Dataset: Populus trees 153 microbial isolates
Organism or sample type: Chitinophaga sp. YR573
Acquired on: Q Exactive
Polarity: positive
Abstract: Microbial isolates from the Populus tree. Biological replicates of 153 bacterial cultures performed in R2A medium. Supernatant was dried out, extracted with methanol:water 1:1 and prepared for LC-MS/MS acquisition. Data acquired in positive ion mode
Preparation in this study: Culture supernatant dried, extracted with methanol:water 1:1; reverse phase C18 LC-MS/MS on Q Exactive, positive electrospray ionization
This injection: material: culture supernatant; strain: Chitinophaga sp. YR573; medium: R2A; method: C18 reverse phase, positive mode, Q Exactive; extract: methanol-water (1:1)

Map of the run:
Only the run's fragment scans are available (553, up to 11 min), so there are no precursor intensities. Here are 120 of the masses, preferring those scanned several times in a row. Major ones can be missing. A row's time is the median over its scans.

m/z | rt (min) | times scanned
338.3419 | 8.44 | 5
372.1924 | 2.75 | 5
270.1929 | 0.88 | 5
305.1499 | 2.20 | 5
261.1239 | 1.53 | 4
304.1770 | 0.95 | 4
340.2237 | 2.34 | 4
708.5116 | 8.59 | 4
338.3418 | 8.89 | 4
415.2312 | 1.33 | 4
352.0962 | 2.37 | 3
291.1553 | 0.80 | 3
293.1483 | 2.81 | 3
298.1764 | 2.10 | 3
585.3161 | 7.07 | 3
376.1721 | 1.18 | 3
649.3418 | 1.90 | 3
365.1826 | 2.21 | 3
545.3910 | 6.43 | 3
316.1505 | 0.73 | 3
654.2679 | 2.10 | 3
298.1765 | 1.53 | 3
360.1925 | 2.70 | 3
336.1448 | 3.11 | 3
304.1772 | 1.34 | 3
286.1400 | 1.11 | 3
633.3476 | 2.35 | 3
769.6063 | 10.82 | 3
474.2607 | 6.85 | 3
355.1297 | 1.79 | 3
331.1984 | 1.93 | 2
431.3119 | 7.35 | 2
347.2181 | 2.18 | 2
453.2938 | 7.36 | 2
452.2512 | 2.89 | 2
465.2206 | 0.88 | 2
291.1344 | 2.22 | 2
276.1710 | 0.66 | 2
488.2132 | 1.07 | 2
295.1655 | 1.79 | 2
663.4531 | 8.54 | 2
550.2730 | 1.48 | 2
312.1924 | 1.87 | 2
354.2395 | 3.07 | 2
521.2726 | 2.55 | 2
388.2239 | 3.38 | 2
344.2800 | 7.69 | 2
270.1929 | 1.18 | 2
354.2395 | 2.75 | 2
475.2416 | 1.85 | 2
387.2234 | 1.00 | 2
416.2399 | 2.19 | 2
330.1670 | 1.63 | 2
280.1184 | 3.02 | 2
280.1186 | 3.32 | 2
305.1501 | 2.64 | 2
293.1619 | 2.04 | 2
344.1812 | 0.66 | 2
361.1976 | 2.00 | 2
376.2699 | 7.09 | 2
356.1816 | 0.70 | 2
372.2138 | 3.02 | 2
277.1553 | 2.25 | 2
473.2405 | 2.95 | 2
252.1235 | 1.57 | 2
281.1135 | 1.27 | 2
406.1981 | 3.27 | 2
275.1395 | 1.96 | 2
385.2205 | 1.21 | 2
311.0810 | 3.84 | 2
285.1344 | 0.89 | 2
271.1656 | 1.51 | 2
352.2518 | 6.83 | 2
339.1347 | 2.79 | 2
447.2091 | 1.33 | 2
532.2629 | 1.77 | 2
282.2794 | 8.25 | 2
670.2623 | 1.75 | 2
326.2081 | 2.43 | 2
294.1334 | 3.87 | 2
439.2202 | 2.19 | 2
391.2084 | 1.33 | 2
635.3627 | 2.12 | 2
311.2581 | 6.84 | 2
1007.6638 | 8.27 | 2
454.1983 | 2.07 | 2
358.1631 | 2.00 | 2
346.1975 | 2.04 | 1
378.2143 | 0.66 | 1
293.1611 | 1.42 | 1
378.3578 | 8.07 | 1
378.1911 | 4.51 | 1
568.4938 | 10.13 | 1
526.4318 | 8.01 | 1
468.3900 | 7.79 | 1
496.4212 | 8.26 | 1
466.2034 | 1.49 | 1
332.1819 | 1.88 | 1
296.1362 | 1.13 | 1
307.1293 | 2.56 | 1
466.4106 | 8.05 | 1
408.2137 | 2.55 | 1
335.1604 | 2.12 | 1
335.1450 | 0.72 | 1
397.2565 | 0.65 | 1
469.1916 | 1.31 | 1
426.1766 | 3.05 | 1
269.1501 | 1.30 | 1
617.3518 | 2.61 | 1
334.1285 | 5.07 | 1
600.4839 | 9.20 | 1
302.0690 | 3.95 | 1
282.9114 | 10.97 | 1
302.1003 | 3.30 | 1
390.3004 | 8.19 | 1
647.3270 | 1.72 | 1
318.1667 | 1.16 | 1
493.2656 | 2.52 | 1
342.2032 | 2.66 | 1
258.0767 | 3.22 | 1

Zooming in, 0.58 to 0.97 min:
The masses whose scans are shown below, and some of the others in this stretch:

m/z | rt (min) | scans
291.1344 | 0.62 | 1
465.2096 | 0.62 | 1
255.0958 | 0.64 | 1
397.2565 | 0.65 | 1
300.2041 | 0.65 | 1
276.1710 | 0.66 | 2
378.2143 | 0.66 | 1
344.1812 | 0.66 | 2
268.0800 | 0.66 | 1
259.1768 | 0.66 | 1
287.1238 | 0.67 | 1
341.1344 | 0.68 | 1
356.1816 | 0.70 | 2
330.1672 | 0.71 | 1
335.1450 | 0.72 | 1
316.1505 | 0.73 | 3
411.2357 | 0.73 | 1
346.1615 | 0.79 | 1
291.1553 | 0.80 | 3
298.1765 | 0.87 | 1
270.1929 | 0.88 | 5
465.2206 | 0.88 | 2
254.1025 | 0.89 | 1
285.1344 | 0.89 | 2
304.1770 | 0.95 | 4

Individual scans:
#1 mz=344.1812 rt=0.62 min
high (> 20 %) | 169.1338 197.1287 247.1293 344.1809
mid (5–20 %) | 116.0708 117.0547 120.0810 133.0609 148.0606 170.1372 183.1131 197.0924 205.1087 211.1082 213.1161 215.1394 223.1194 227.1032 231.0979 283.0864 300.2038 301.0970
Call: Tentatively Pro-Val-Glu, CC(C)C(NC(=O)C1CCCN1)C(=O)NC(CCC(=O)O)C(=O)O or a related isomer (C15H25N3O6, [M+H]+). Confidence 0.51.
Peaks: 116.0708 C5H10NO2+ | 117.0547 C5H9O3+ | 133.0609 C4H9N2O3+ | 148.0606 C5H10NO4+ (loss of C10H16N2O2) | 169.1338 C9H17N2O+ (loss of C6H9NO5) | 183.1131 C9H15N2O2+ (loss of C6H11NO4) | 197.0924 C9H13N2O3+ (loss of C6H13NO3) | 197.1287 C10H17N2O2+ (loss of C5H9NO4) | 211.1082 C10H15N2O3+ (loss of C5H11NO3) | 215.1394 C10H19N2O3+ (loss of C5H7NO3) | 227.1032 C10H15N2O4+ (loss of C5H11NO2) | 231.0979 C9H15N2O5+ (loss of C6H11NO) | 247.1293 C10H19N2O5+ (loss of C5H7NO) | 344.1809 C15H26N3O6+ (precursor)

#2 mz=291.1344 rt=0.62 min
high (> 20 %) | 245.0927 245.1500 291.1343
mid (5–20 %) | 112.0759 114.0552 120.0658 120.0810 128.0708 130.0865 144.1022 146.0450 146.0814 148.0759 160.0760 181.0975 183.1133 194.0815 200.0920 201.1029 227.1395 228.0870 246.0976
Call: Ion C15H19N2O4+, likely [M+H]+ of C15H18N2O4; structure open. Confidence 0.82.
Peaks: 112.0759 C6H10NO+ (loss of C9H9NO3) | 114.0552 C5H8NO2+ (loss of C10H11NO2) | 128.0708 C6H10NO2+ (loss of C9H9NO2) | 130.0865 C6H12NO2+ (loss of C9H7NO2) | 144.1022 C7H14NO2+ (loss of C8H5NO2) | 146.0450 C5H8NO4+ (loss of C10H11N) | 146.0814 C6H12NO3+ (loss of C9H7NO) | 148.0759 C9H10NO+ (loss of C6H9NO3) | 160.0760 C10H10NO+ (loss of C5H9NO3) | 181.0975 C9H13N2O2+ (loss of C6H6O2) | 183.1133 C9H15N2O2+ (loss of C6H4O2) | 194.0815 C10H12NO3+ (loss of C5H7NO) | 200.0920 C9H14NO4+ (loss of C6H5N) | 201.1029 C12H13N2O+ (loss of C3H6O3) | 245.0927 C13H13N2O3+ (loss of C2H6O) | 291.1343 C15H19N2O4+ (precursor)

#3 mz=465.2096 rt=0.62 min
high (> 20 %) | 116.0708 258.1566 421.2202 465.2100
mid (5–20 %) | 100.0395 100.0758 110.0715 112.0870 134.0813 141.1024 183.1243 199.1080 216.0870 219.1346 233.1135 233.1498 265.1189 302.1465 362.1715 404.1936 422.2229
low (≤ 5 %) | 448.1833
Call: Ion C20H29N6O7+, likely [M+H]+ of C20H28N6O7; structure open. Confidence 0.88.
Peaks: 100.0395 C4H6NO2+ | 100.0758 C5H10NO+ | 110.0715 C5H8N3+ | 112.0870 C5H10N3+ | 116.0708 C5H10NO2+ | 134.0813 C5H12NO3+ | 141.1024 C7H13N2O+ | 183.1243 C8H15N4O+ | 199.1080 C9H15N2O3+ | 216.0870 C9H14NO5+ | 219.1346 C9H19N2O4+ | 233.1135 C9H17N2O5+ | 233.1498 C10H21N2O4+ | 258.1566 C10H20N5O3+ | 265.1189 C13H17N2O4+ | 302.1465 C11H20N5O5+ (loss of C9H9NO2) | 362.1715 C18H24N3O5+ (loss of C2H5N3O2) | 404.1936 C19H26N5O5+ (loss of CH3NO2) | 421.2202 C19H29N6O5+ (loss of CO2) | 448.1833 C20H26N5O7+ (loss of NH3) | 465.2100 C20H29N6O7+ (precursor)

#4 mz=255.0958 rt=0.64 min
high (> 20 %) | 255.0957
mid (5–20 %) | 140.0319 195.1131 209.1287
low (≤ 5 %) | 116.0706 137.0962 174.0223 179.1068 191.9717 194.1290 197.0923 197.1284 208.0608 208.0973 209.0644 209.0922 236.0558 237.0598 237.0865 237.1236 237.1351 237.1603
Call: Precursor loses H2O to 237.0865. By mass alone: 116.0706 C5H10NO2+. No formula scored well. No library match.

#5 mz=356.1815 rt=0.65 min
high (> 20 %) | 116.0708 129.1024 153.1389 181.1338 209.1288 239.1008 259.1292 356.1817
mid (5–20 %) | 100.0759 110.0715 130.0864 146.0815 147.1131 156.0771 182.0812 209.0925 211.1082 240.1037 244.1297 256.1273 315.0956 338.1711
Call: Ion C16H26N3O6+, likely [M+H]+ of C16H25N3O6; structure open. Confidence 0.93.
Peaks: 100.0759 C5H10NO+ | 110.0715 C5H8N3+ | 116.0708 C5H10NO2+ | 129.1024 C6H13N2O+ | 130.0864 C6H12NO2+ | 146.0815 C6H12NO3+ | 147.1131 C6H15N2O2+ | 153.1389 C9H17N2+ | 156.0771 C6H10N3O2+ | 181.1338 C10H17N2O+ (loss of C6H9NO5) | 182.0812 C9H12NO3+ (loss of C7H14N2O3) | 209.0925 C10H13N2O3+ (loss of C6H13NO3) | 209.1288 C11H17N2O2+ (loss of C5H9NO4) | 211.1082 C10H15N2O3+ (loss of C6H11NO3) | 244.1297 C10H18N3O4+ (loss of C6H8O2) | 259.1292 C11H19N2O5+ (loss of C5H7NO) | 338.1711 C16H24N3O5+ (loss of H2O) | 356.1817 C16H26N3O6+ (precursor)

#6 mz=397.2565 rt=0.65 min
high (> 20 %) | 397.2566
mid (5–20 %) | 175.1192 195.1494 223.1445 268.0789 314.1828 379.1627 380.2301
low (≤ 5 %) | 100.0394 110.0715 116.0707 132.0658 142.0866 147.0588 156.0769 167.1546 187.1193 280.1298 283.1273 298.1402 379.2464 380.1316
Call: Best ion formula, uncertain: C18H33N6O4+. Confidence 0.76.
Peaks: 100.0394 C4H6NO2+ | 110.0715 C5H8N3+ | 116.0707 C5H10NO2+ | 132.0658 C5H10NO3+ | 142.0866 C7H12NO2+ | 156.0769 C6H10N3O2+ | 167.1546 C10H19N2+ | 175.1192 C6H15N4O2+ | 187.1193 C7H15N4O2+ | 195.1494 C11H19N2O+ | 223.1445 C12H19N2O2+ (loss of C6H14N4O2) | 280.1298 C13H18N3O4+ (loss of C5H15N3) | 314.1828 C13H24N5O4+ (loss of C5H9N) | 379.2464 C18H31N6O3+ (loss of H2O) | 380.2301 C18H30N5O4+ (loss of NH3) | 397.2566 C18H33N6O4+ (precursor)

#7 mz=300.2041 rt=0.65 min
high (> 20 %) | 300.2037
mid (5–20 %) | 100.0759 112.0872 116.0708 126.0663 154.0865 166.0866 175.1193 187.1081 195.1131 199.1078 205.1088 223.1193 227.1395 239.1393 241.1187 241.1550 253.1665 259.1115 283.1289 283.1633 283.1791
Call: Best ion formula, uncertain: C13H26N5O3+. This ion alone may not settle the call. Confidence 0.56.
Peaks: 100.0759 C5H10NO+ | 112.0872 C5H10N3+ (loss of C8H16N2O3) | 116.0708 C5H10NO2+ (loss of C8H16N4O) | 126.0663 C5H8N3O+ (loss of C8H18N2O2) | 154.0865 C8H12NO2+ (loss of C5H14N4O) | 166.0866 C9H12NO2+ (loss of C4H14N4O) | 175.1193 C6H15N4O2+ (loss of C7H11NO) | 187.1081 C8H15N2O3+ (loss of C5H11N3) | 195.1131 C10H15N2O2+ (loss of C3H11N3O) | 199.1078 C9H15N2O3+ (loss of C4H11N3) | 205.1088 C10H13N4O+ | 223.1193 C10H15N4O2+ | 227.1395 C11H19N2O3+ (loss of C2H7N3) | 239.1393 C12H19N2O3+ (loss of CH7N3) | 241.1550 C12H21N2O3+ (loss of CH5N3) | 253.1665 C12H21N4O2+ (loss of CH5NO) | 300.2037 C13H26N5O3+ (precursor)

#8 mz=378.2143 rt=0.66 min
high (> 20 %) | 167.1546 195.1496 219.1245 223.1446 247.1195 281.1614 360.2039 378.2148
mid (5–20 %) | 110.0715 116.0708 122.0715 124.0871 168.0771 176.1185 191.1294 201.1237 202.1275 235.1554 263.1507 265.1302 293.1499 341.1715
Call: Best ion formula, uncertain: C18H28N5O4+. Confidence 0.89.
Peaks: 110.0715 C5H8N3+ | 116.0708 C5H10NO2+ | 122.0715 C6H8N3+ | 124.0871 C6H10N3+ | 167.1546 C10H19N2+ | 168.0771 C7H10N3O2+ | 176.1185 C10H14N3+ | 191.1294 C10H15N4+ (loss of C8H13NO4) | 195.1496 C11H19N2O+ (loss of C7H9N3O3) | 201.1237 C9H17N2O3+ (loss of C9H11N3O) | 219.1245 C11H15N4O+ (loss of C7H13NO3) | 223.1446 C12H19N2O2+ (loss of C6H9N3O2) | 235.1554 C12H19N4O+ (loss of C6H9NO3) | 247.1195 C12H15N4O2+ (loss of C6H13NO2) | 263.1507 C13H19N4O2+ (loss of C5H9NO2) | 265.1302 C12H17N4O3+ (loss of C6H11NO) | 281.1614 C13H21N4O3+ (loss of C5H7NO) | 293.1499 C15H21N2O4+ (loss of C3H7N3) | 360.2039 C18H26N5O3+ (loss of H2O) | 378.2148 C18H28N5O4+ (precursor)

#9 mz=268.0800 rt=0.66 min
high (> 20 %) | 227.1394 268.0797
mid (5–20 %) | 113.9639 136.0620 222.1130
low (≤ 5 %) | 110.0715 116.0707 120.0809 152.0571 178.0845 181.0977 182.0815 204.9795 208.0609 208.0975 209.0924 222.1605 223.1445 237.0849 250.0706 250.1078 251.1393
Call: Precursor loses H2O to 250.0706. By mass alone: 136.0620 C5H6N5+, 116.0707 C5H10NO2+, 110.0715 C5H8N3+. No formula scored well. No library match.

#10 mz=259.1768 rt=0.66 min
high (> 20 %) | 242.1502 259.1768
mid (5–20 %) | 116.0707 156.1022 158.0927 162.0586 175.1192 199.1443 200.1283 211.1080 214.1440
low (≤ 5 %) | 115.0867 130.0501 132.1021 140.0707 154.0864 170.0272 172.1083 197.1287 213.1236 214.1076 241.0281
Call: Ion C11H23N4O3+, likely [M+H]+ of C11H22N4O3; structure open. Confidence 0.87. Likely class: Carboxylic acids and derivatives.
Peaks: 115.0867 C5H11N2O+ (loss of C6H12N2O2) | 116.0707 C5H10NO2+ (loss of C6H13N3O) | 130.0501 C5H8NO3+ (loss of C6H15N3) | 132.1021 C6H14NO2+ (loss of C5H9N3O) | 140.0707 C7H10NO2+ (loss of C4H13N3O) | 154.0864 C8H12NO2+ (loss of C3H11N3O) | 156.1022 C8H14NO2+ (loss of C3H9N3O) | 158.0927 C6H12N3O2+ (loss of C5H11NO) | 172.1083 C7H14N3O2+ (loss of C4H9NO) | 175.1192 C6H15N4O2+ (loss of C5H8O) | 197.1287 C10H17N2O2+ (loss of CH6N2O) | 199.1443 C10H19N2O2+ (loss of CH4N2O) | 200.1283 C10H18NO3+ (loss of CH5N3) | 213.1236 C10H17N2O3+ (loss of CH6N2) | 242.1502 C11H20N3O3+ (loss of NH3) | 259.1768 C11H23N4O3+ (precursor)

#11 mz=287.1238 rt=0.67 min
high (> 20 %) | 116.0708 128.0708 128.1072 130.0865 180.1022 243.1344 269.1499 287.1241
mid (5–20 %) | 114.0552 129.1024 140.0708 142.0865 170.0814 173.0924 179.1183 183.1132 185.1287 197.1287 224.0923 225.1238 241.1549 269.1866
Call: The ion is C12H19N2O6+. Confidence 0.99. Likely class: Carboxylic acids and derivatives.
Peaks: 114.0552 C5H8NO2+ (loss of C7H11NO4) | 116.0708 C5H10NO2+ (loss of C7H9NO4) | 128.0708 C6H10NO2+ (loss of C6H9NO4) | 128.1072 C7H14NO+ (loss of C5H5NO5) | 129.1024 C6H13N2O+ (loss of C6H6O5) | 130.0865 C6H12NO2+ (loss of C6H7NO4) | 140.0708 C7H10NO2+ (loss of C5H9NO4) | 142.0865 C7H12NO2+ (loss of C5H7NO4) | 170.0814 C8H12NO3+ (loss of C4H7NO3) | 173.0924 C7H13N2O3+ (loss of C5H6O3) | 179.1183 C10H15N2O+ (loss of C2H4O5) | 180.1022 C10H14NO2+ (loss of C2H5NO4) | 183.1132 C9H15N2O2+ (loss of C3H4O4) | 185.1287 C9H17N2O2+ (loss of C3H2O4) | 197.1287 C10H17N2O2+ (loss of C2H2O4) | 224.0923 C11H14NO4+ (loss of CH5NO2) | 225.1238 C11H17N2O3+ (loss of CH2O3) | 243.1344 C11H19N2O4+ (loss of CO2) | 287.1241 C12H19N2O6+ (precursor)

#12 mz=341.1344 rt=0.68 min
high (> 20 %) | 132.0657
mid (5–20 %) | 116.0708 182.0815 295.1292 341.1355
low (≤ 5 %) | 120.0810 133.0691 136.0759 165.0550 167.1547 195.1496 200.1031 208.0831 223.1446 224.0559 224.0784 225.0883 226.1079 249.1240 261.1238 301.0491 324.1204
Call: Ion C15H21N2O7+, likely [M+H]+ of C15H20N2O7; structure open. Confidence 0.84. Likely class: Carboxylic acids and derivatives.
Peaks: 116.0708 C5H10NO2+ | 132.0657 C5H10NO3+ | 136.0759 C8H10NO+ | 182.0815 C9H12NO3+ (loss of C6H9NO4) | 295.1292 C14H19N2O5+ (loss of CH2O2) | 341.1355 C15H21N2O7+ (precursor)

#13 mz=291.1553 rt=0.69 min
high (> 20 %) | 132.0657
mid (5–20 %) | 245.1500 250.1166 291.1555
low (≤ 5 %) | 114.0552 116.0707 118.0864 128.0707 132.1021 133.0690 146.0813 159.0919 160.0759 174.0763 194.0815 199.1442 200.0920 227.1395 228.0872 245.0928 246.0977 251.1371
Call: Ion C12H23N2O6+, likely [M+H]+ of C12H22N2O6; structure open. Confidence 0.95. Likely class: Carboxylic acids and derivatives.
Peaks: 132.0657 C5H10NO3+ (loss of C7H13NO3) | 245.1500 C11H21N2O4+ (loss of CH2O2) | 291.1555 C12H23N2O6+ (precursor)

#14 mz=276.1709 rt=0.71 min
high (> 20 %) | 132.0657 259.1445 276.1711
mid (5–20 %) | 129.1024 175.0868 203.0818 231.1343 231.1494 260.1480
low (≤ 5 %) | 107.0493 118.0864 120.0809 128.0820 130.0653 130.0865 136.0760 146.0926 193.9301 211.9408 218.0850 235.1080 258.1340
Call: The ion is C15H22N3O2+. Confidence 0.99. Likely class: Carboxylic acids and derivatives.
Ranked candidates for C15H21N3O2 [M+H]+: 3-(4-aminobutyl)-6-benzylpiperazine-2,5-dione, NCCCCC1NC(=O)C(Cc2ccccc2)NC1=O: 39% | something else: 61%
Peaks: 128.0820 C5H10N3O+ (loss of C10H12O) | 129.1024 C6H13N2O+ (loss of C9H9NO) | 175.0868 C10H11N2O+ (loss of C5H11NO) | 203.0818 C11H11N2O2+ (loss of C4H11N) | 231.1494 C14H19N2O+ (loss of CH3NO) | 259.1445 C15H19N2O2+ (loss of NH3) | 276.1711 C15H22N3O2+ (precursor)

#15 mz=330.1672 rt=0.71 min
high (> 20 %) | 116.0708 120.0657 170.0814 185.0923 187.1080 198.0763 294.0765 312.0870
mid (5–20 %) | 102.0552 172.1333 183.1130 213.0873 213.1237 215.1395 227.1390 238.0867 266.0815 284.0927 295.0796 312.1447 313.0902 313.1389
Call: By mass alone: 172.1333 C9H18NO2+, 170.0814 C8H12NO3+, 116.0708 C5H10NO2+, 102.0552 C4H8NO2+. No formula scored well. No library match.

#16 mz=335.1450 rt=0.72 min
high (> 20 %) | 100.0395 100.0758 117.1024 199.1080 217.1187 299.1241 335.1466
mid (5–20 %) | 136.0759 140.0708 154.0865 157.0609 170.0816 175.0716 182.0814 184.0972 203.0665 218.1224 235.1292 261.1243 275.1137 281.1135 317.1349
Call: Ion C13H23N2O8+, likely [M+H]+ of C13H22N2O8; structure open. Confidence 0.84.
Peaks: 100.0395 C4H6NO2+ | 100.0758 C5H10NO+ | 117.1024 C5H13N2O+ | 136.0759 C8H10NO+ (loss of C5H13NO7) | 140.0708 C7H10NO2+ (loss of C6H13NO6) | 154.0865 C8H12NO2+ (loss of C5H11NO6) | 157.0609 C6H9N2O3+ (loss of C7H14O5) | 170.0816 C8H12NO3+ (loss of C5H11NO5) | 175.0716 C6H11N2O4+ (loss of C7H12O4) | 182.0814 C9H12NO3+ (loss of C4H11NO5) | 184.0972 C9H14NO3+ (loss of C4H9NO5) | 199.1080 C9H15N2O3+ (loss of C4H8O5) | 203.0665 C7H11N2O5+ (loss of C6H12O3) | 217.1187 C9H17N2O4+ (loss of C4H6O4) | 235.1292 C9H19N2O5+ (loss of C4H4O3) | 275.1137 C12H19O7+ (loss of CH4N2O) | 281.1135 C13H17N2O5+ (loss of 3 H2O) | 299.1241 C13H19N2O6+ (loss of 2 H2O) | 317.1349 C13H21N2O7+ (loss of H2O) | 335.1466 C13H23N2O8+ (precursor)

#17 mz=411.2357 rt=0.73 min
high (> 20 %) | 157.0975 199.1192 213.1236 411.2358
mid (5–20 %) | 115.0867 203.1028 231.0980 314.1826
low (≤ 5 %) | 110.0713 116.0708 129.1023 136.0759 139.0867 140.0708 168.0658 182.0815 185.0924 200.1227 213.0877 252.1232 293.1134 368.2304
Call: By mass alone: 157.0975 C7H13N2O2+, 115.0867 C5H11N2O+. Ranked ion formulas (unconfirmed): C18H31N6O5+ 0.25. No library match.

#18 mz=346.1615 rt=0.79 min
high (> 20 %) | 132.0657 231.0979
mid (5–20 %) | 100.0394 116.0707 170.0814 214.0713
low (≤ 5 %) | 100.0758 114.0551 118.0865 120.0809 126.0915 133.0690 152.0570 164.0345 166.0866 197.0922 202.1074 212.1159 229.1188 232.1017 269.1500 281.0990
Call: Ion C14H24N3O7+, likely [M+H]+ of C14H23N3O7; structure open. Confidence 0.96. Likely class: Carboxylic acids and derivatives.
Peaks: 100.0394 C4H6NO2+ | 114.0551 C5H8NO2+ | 116.0707 C5H10NO2+ | 132.0657 C5H10NO3+ | 170.0814 C8H12NO3+ (loss of C6H12N2O4) | 214.0713 C9H12NO5+ (loss of C5H12N2O2) | 229.1188 C10H17N2O4+ (loss of C4H7NO3) | 231.0979 C9H15N2O5+ (loss of C5H9NO2)

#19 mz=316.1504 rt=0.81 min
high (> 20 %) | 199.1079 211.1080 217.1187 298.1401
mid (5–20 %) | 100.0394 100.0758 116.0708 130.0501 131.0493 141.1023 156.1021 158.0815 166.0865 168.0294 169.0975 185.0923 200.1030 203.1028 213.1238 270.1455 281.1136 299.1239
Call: Ion C13H22N3O6+, likely [M+H]+ of C13H21N3O6; structure open. Confidence 0.92.
Peaks: 100.0394 C4H6NO2+ | 100.0758 C5H10NO+ | 116.0708 C5H10NO2+ | 130.0501 C5H8NO3+ (loss of C8H14N2O3) | 131.0493 C9H7O+ | 141.1023 C7H13N2O+ (loss of C6H9NO5) | 156.1021 C8H14NO2+ (loss of C5H8N2O4) | 158.0815 C7H12NO3+ (loss of C6H10N2O3) | 166.0865 C9H12NO2+ (loss of C4H10N2O4) | 168.0294 C7H6NO4+ (loss of C6H16N2O2) | 169.0975 C8H13N2O2+ (loss of C5H9NO4) | 185.0923 C8H13N2O3+ (loss of C5H9NO3) | 199.1079 C9H15N2O3+ (loss of C4H7NO3) | 200.1030 C8H14N3O3+ (loss of C5H8O3) | 203.1028 C8H15N2O4+ (loss of C5H7NO2) | 211.1080 C10H15N2O3+ (loss of C3H7NO3) | 213.1238 C10H17N2O3+ (loss of C3H5NO3) | 217.1187 C9H17N2O4+ (loss of C4H5NO2) | 270.1455 C12H20N3O4+ (loss of CH2O2) | 281.1136 C13H17N2O5+ (loss of H2O + NH3) | 298.1401 C13H20N3O5+ (loss of H2O) | 299.1239 C13H19N2O6+ (loss of NH3)

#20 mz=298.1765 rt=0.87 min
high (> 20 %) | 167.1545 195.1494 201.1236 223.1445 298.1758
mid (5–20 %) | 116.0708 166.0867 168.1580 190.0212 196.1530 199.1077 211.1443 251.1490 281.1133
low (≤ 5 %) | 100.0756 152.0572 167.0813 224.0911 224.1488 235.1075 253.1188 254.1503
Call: Best ion formula, uncertain: C14H24N3O4+. Confidence 0.52.
Peaks: 116.0708 C5H10NO2+ (loss of C9H14N2O2) | 166.0867 C9H12NO2+ (loss of C5H12N2O2) | 167.1545 C10H19N2+ (loss of C4H5NO4) | 195.1494 C11H19N2O+ (loss of C3H5NO3) | 199.1077 C9H15N2O3+ (loss of C5H9NO) | 201.1236 C9H17N2O3+ (loss of C5H7NO) | 211.1443 C11H19N2O2+ (loss of C3H5NO2) | 223.1445 C12H19N2O2+ (loss of C2H5NO2) | 254.1503 C12H20N3O3+ (loss of C2H4O) | 298.1758 C14H24N3O4+ (precursor)

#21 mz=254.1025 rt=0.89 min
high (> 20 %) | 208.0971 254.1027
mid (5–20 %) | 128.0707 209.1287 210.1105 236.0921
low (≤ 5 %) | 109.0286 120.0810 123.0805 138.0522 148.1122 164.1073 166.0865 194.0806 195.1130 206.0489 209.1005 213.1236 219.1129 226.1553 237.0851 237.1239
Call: Ion C12H16NO5+, likely [M+H]+ of C12H15NO5; structure open. Confidence 0.75.
Peaks: 109.0286 C6H5O2+ (loss of C6H11NO3) | 128.0707 C6H10NO2+ (loss of C6H6O3) | 148.1122 C10H14N+ (loss of C2H2O5) | 164.1073 C10H14NO+ (loss of C2H2O4) | 166.0865 C9H12NO2+ (loss of C3H4O3) | 208.0971 C11H14NO3+ (loss of CH2O2) | 236.0921 C12H14NO4+ (loss of H2O) | 254.1027 C12H16NO5+ (precursor)

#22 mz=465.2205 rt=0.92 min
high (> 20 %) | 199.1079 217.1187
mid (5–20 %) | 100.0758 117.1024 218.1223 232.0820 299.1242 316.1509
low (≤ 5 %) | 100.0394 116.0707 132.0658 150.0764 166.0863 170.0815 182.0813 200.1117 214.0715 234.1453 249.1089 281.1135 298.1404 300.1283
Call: By mass alone: 117.1024 C5H13N2O+, 100.0758 C5H10NO+. No formula scored well. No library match.

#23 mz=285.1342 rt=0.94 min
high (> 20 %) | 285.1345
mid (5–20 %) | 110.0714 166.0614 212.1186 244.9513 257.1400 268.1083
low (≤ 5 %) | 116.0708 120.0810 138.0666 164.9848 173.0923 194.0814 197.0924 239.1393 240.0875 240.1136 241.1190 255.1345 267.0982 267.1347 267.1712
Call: Tentatively CYCLO(-HIS-PHE), O=C1NC(Cc2cnc[nH]2)C(=O)NC1Cc1ccccc1 or a related isomer (C15H16N4O2, [M+H]+). Confidence 0.62. Likely class: Carboxylic acids and derivatives.
Peaks: 110.0714 C5H8N3+ (loss of C10H9NO2) | 116.0708 C5H10NO2+ (loss of C10H7N3) | 138.0666 C6H8N3O+ (loss of C9H9NO) | 166.0614 C7H8N3O2+ (loss of C8H9N) | 212.1186 C13H14N3+ (loss of C2H3NO2) | 240.1136 C14H14N3O+ (loss of CH3NO) | 257.1400 C14H17N4O+ (loss of CO) | 268.1083 C15H14N3O2+ (loss of NH3) | 285.1345 C15H17N4O2+ (precursor)

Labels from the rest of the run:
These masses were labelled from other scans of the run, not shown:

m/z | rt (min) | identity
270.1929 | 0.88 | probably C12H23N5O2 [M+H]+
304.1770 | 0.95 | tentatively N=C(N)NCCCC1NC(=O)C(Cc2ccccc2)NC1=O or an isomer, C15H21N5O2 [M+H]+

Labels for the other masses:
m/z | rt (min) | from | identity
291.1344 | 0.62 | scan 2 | probably C15H18N2O4 [M+H]+
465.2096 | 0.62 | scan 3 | probably C20H28N6O7 [M+H]+
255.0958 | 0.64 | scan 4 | unlabelled
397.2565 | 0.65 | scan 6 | tentatively C18H33N6O4+
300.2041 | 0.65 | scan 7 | tentatively C13H26N5O3+
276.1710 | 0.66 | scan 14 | C15H22N3O2+
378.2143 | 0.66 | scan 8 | tentatively C18H28N5O4+
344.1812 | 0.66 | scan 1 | tentatively Pro-Val-Glu or an isomer, C15H25N3O6 [M+H]+
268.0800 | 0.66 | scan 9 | unlabelled
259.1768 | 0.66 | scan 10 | probably C11H22N4O3 [M+H]+
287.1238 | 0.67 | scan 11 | C12H19N2O6+
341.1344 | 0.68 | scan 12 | probably C15H20N2O7 [M+H]+
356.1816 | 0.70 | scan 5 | probably C16H25N3O6 [M+H]+
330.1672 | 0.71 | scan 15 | unlabelled
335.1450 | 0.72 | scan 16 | probably C13H22N2O8 [M+H]+
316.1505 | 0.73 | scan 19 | probably C13H21N3O6 [M+H]+
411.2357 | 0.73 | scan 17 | unlabelled
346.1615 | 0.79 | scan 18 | probably C14H23N3O7 [M+H]+
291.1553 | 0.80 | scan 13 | probably C12H22N2O6 [M+H]+
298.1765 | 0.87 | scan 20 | tentatively C14H24N3O4+
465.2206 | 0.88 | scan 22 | unlabelled
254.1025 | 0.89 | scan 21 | probably C12H15NO5 [M+H]+
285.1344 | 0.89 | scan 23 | tentatively CYCLO(-HIS-PHE) or an isomer, C15H16N4O2 [M+H]+